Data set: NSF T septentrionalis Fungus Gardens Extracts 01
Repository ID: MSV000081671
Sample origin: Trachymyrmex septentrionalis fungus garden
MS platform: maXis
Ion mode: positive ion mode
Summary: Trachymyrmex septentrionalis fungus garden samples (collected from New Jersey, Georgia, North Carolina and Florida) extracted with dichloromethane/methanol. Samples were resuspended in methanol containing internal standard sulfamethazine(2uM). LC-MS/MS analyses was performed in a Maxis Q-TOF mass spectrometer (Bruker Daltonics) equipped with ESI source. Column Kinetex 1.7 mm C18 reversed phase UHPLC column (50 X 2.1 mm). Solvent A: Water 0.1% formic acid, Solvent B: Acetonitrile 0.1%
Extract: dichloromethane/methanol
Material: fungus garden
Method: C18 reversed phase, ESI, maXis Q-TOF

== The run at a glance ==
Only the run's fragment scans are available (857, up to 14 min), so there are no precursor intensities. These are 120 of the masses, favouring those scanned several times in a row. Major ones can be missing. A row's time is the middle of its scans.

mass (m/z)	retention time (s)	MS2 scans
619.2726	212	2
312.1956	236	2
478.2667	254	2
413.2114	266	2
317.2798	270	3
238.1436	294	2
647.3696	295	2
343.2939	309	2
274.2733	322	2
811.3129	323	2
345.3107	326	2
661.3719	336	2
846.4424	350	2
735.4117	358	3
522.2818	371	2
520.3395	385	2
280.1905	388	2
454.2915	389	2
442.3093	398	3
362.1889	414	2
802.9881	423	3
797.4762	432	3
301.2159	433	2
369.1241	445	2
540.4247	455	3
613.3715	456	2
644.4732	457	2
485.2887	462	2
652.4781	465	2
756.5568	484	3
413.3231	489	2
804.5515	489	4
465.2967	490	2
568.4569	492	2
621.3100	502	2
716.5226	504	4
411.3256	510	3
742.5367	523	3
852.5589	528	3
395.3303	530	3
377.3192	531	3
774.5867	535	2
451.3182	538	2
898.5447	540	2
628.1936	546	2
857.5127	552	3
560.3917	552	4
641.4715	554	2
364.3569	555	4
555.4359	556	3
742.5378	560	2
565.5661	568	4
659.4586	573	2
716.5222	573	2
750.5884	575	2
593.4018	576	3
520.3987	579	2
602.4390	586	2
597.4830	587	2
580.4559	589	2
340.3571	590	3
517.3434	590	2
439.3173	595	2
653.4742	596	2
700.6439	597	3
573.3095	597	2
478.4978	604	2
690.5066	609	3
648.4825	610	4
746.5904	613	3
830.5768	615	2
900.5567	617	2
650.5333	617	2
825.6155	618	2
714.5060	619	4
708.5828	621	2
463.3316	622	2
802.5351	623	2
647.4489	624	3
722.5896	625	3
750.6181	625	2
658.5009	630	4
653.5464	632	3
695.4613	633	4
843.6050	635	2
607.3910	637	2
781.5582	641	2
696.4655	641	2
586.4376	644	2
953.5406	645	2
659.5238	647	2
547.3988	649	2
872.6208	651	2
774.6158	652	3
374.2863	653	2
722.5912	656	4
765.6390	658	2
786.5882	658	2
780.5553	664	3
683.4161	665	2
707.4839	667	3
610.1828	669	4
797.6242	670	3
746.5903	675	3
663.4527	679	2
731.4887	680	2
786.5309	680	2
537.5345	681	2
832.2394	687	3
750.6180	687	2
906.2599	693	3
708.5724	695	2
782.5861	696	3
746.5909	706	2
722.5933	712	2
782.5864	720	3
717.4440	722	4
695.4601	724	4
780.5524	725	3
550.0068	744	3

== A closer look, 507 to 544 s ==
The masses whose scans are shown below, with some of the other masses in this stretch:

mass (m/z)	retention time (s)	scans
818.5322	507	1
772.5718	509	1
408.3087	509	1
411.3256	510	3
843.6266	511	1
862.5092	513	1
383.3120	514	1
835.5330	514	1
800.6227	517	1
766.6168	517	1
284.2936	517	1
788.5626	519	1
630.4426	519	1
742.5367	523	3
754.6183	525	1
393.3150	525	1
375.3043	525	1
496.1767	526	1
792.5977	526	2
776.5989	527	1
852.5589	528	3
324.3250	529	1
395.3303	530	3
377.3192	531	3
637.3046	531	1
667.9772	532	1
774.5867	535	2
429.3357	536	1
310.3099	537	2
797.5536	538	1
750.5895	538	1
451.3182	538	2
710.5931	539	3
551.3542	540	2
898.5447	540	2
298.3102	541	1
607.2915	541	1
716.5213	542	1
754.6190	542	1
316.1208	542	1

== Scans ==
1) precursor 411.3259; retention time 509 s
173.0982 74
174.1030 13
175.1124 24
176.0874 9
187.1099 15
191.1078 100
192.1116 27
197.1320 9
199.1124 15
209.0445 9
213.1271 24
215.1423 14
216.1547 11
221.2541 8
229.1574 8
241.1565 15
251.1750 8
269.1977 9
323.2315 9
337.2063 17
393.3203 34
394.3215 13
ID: The ion is C28H43O2+. A better scan would help confirm this.

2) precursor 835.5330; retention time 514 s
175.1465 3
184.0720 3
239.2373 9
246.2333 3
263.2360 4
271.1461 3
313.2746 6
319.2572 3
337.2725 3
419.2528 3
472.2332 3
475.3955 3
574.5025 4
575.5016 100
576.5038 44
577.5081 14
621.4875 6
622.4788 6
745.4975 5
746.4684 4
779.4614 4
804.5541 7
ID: Likely formula C43H79O13P ([M+H]+, ion C43H80O13P+). Confidence 0.89.
Peak assignments:
745.4975 C40H74O10P+ loss of C3H6O3
575.5016 C37H67O4+
313.2746 C19H37O3+
263.2360 C18H31O+
239.2373 C16H31O+

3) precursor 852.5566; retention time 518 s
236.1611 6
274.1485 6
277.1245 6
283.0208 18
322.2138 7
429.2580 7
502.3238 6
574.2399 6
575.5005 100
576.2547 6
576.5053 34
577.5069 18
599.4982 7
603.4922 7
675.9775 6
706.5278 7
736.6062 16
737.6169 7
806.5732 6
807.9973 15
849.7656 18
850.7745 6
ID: PI 34:2, C43H79O13P, [M+NH4]+; phosphatidylinositol by its class-specific fragments.
Peak assignments:
575.5005 C37H67O4+
429.2580 C33H33+
322.2138 C15H33NO4P+
283.0208 C8H12O9P+

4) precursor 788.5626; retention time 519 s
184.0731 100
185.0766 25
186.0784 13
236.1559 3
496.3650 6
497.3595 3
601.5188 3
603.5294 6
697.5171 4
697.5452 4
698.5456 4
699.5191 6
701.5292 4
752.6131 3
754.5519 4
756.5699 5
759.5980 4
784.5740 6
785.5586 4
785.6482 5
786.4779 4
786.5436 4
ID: Level 3: PC O-38:8 | C46H78NO7P | [M+H]+.
Peak assignments:
697.5171 C40H74O7P+ loss of C6H5N
184.0731 C5H15NO4P+

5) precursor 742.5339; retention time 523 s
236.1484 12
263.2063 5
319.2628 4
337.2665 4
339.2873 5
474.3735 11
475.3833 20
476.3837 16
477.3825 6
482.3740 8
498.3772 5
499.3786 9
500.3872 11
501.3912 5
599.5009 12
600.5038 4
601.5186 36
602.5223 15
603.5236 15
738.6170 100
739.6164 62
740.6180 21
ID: Level 3: PE 36:3 | C41H76NO8P | [M+H]+.
Peak assignments:
601.5186 C39H69O4+ loss of C2H8NO4P
599.5009 C39H67O4+
500.3872 C28H55NO4P+
482.3740 C28H53NO3P+
476.3837 C26H55NO4P+
319.2628 C21H35O2+
236.1484 C10H22NO5+

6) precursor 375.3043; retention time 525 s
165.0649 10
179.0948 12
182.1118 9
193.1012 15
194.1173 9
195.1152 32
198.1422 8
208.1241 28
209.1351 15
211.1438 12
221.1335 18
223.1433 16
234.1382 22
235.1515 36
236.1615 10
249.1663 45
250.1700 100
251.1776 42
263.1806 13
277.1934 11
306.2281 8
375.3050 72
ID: Tentative composition C28H39+. A better scan would help confirm this.

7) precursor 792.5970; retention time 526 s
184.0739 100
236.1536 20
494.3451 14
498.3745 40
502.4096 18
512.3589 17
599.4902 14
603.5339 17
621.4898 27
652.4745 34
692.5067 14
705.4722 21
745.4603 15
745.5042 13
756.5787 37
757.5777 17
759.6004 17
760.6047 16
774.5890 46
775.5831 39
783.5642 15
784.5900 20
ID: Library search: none. No formula scored well. Neutral losses: H2O to 774.5890, 2 H2O to 756.5787.

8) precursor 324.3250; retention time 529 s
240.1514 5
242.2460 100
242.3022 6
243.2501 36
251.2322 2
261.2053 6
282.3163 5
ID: The ion is C21H42NO+. A better scan would help confirm this.

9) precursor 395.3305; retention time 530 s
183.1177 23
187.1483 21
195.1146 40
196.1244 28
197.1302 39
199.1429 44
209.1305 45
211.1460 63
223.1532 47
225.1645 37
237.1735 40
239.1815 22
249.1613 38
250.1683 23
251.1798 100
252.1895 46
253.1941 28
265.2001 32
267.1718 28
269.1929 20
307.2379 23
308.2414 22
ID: Tentative composition C28H43O+. Some main peaks are unassigned, so the spectrum may be mixed.

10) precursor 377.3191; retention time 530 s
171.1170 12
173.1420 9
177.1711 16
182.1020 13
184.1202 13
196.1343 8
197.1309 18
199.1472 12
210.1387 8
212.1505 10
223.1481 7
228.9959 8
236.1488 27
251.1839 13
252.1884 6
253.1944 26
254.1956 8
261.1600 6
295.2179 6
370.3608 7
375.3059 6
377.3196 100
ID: Tentative composition C28H41+. A better scan would help confirm this.

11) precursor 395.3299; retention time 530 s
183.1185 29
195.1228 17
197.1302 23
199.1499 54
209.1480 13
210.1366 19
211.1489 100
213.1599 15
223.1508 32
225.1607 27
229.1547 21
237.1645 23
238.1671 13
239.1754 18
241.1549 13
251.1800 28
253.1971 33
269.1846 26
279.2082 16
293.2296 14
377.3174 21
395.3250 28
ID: The ion is C28H43O+. A better scan would help confirm this.

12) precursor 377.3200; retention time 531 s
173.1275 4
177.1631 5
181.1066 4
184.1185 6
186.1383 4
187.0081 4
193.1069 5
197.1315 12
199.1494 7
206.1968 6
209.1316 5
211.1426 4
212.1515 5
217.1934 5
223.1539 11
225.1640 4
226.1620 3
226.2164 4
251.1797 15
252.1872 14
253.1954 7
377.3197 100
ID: Tentative composition C28H41+.

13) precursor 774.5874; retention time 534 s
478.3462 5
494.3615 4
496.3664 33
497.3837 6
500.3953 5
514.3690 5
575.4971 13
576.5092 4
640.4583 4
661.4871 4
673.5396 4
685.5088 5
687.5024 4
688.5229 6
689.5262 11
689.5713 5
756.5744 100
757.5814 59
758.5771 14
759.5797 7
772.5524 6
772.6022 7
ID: Tentatively the lipid HexCer 40:6;O2 (C46H79NO8, [M+H]+). Confidence 0.57.
Peak assignments:
757.5814 C46H79NO7+•
756.5744 C46H78NO7+ loss of H2O
689.5713 C43H77O6+ loss of C3H3NO2
500.3953 C28H54NO6+
497.3837 C29H53O6+

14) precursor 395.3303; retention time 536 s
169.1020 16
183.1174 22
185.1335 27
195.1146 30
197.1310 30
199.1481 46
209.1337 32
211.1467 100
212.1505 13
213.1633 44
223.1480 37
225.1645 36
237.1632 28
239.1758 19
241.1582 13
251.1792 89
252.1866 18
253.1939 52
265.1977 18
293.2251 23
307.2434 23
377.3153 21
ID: The ion is C28H43O+. Confidence 1.00.
Possible structures for C28H42O [M+H]+ (probability):
11% CC(C)C(C)C=CC(C)C1CC=C2C3=C(CCC21C)C1(C)CCC(O)CC1=CC3
89% something else
Peak assignments:
293.2251 C22H29+ loss of C6H14O
253.1939 C19H25+ loss of C9H18O
252.1866 C19H24+•
251.1792 C19H23+ loss of C9H20O
241.1582 C17H21O+ loss of C11H22
237.1632 C18H21+ loss of C10H22O
225.1645 C17H21+ loss of C11H22O
223.1480 C17H19+ loss of C11H24O
213.1633 C16H21+ loss of C12H22O
199.1481 C15H19+ loss of C13H24O
183.1174 C14H15+
169.1020 C13H13+

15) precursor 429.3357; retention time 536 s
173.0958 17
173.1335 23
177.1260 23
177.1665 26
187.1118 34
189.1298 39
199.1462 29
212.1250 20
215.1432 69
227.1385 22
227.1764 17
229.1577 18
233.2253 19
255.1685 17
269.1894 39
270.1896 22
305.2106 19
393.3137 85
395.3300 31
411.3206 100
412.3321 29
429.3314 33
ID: The ion is C28H45O3+.

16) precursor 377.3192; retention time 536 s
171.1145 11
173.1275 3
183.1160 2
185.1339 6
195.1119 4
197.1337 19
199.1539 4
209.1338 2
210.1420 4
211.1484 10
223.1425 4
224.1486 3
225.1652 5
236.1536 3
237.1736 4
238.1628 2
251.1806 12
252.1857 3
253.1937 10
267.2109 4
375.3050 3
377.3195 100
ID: Tentative composition C28H41+. A better scan would help confirm this.

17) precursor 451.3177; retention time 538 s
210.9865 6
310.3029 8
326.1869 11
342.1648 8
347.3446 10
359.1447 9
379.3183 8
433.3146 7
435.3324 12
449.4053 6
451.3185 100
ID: The ion is C28H44NaO3+. Another ion of the same compound would help confirm this.

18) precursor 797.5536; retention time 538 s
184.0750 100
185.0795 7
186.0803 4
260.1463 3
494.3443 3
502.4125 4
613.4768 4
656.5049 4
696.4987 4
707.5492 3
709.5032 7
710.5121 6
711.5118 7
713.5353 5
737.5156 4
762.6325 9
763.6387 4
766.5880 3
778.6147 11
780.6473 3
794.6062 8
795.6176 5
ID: Tentatively the lipid PC 36:5;O (C44H78NO9P, [M+H]+). What was isolated is the M+1 isotope of that ion. Confidence 0.58.

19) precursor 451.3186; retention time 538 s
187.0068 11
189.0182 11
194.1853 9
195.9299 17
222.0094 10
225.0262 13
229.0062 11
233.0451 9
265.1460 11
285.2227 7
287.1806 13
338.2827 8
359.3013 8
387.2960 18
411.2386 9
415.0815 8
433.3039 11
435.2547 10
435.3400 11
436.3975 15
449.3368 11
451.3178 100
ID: Tentative composition C28H44NaO3+. Another ion of the same compound would help confirm this. Some main peaks are unassigned, so the spectrum may be mixed.

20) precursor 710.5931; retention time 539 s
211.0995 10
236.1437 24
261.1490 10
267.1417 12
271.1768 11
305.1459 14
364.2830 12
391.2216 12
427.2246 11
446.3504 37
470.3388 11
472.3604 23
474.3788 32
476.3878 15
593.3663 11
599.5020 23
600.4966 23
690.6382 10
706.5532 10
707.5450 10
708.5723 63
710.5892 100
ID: Tentative composition C42H80NO7+.

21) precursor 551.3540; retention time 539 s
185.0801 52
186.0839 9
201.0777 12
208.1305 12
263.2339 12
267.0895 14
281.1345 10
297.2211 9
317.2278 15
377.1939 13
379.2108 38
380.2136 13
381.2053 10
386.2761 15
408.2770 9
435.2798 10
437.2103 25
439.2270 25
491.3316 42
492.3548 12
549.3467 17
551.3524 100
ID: Tentative composition C29H52NaO8+. A better scan would help confirm this.

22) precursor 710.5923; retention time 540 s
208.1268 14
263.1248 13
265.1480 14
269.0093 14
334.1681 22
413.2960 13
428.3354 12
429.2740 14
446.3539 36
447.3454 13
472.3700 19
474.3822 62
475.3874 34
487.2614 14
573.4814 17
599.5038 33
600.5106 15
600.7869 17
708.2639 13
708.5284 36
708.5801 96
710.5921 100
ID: Tentative composition C42H80NO7+.

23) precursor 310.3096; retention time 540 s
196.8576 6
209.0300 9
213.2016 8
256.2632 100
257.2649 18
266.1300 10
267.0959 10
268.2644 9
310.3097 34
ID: The ion is C20H40NO+. A better scan would help confirm this. Confidence 0.97.
Peak assignments:
310.3097 C20H40NO+ precursor
268.2644 C17H34NO+ loss of C3H6
256.2632 C16H34NO+ loss of C4H6

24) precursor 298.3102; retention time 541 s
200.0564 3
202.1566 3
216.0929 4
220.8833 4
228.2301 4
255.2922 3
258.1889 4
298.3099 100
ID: Tentative composition C19H40NO+.

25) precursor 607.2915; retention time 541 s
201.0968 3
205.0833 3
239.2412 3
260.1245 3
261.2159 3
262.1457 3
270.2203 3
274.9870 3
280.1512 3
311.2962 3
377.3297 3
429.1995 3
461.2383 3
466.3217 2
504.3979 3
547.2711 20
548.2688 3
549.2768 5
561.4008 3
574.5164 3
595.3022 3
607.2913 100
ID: Tentative composition C36H39N4O5+. A better scan would help confirm this.

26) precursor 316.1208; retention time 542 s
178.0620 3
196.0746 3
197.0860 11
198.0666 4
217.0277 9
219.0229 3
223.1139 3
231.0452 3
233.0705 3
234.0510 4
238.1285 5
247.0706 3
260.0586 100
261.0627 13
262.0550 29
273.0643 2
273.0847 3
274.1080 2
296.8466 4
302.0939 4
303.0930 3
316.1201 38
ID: Tentatively Bumetrizole, Cc1cc(-n2nc3ccc(Cl)cc3n2)c(O)c(C(C)(C)C)c1 (C17H18ClN3O, [M+H]+). A better scan would help confirm this. Confidence 0.58.
Possible structures for C17H18ClN3O [M+H]+ (probability):
58% Bumetrizole, Cc1cc(-n2nc3ccc(Cl)cc3n2)c(O)c(C(C)(C)C)c1
42% something else
Peak assignments:
316.1201 C17H19ClN3O+ precursor
260.0586 C13H11ClN3O+ loss of C4H8
198.0666 C11H8N3O+ loss of C6H11Cl

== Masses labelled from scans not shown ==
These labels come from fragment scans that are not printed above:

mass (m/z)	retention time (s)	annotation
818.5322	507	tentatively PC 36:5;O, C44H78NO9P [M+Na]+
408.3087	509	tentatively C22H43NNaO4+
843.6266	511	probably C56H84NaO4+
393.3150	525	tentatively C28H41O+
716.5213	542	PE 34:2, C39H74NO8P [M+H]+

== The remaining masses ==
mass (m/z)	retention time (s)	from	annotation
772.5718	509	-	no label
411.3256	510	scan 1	probably C28H43O2+
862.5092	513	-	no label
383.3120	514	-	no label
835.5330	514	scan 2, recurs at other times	probably C43H79O13P [M+H]+ (perhaps background, or a peak's tail)
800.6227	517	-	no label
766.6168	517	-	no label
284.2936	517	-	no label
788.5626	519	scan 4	PC O-38:8, C46H78NO7P [M+H]+
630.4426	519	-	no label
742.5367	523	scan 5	PE 36:3, C41H76NO8P [M+H]+
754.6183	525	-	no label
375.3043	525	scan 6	tentatively C28H39+
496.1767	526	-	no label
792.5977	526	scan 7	no label
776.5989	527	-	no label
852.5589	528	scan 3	PI 34:2, C43H79O13P [M+NH4]+
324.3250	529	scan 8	probably C21H42NO+
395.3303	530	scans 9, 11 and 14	tentatively C28H43O+ (the spectrum may be mixed)
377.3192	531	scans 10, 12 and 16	tentatively C28H41+
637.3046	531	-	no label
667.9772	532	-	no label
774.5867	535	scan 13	tentatively HexCer 40:6;O2, C46H79NO8 [M+H]+
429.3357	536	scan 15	probably C28H45O3+
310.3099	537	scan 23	probably C20H40NO+
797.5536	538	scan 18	perhaps an isotope peak of C44H79NO9P+
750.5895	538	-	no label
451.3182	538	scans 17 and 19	probably C28H44NaO3+
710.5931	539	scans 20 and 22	tentatively C42H80NO7+
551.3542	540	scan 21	tentatively C29H52NaO8+
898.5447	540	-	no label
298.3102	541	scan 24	tentatively C19H40NO+
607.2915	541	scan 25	tentatively C36H39N4O5+
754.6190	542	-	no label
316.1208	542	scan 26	tentatively Bumetrizole, C17H18ClN3O [M+H]+, usually a lab contaminant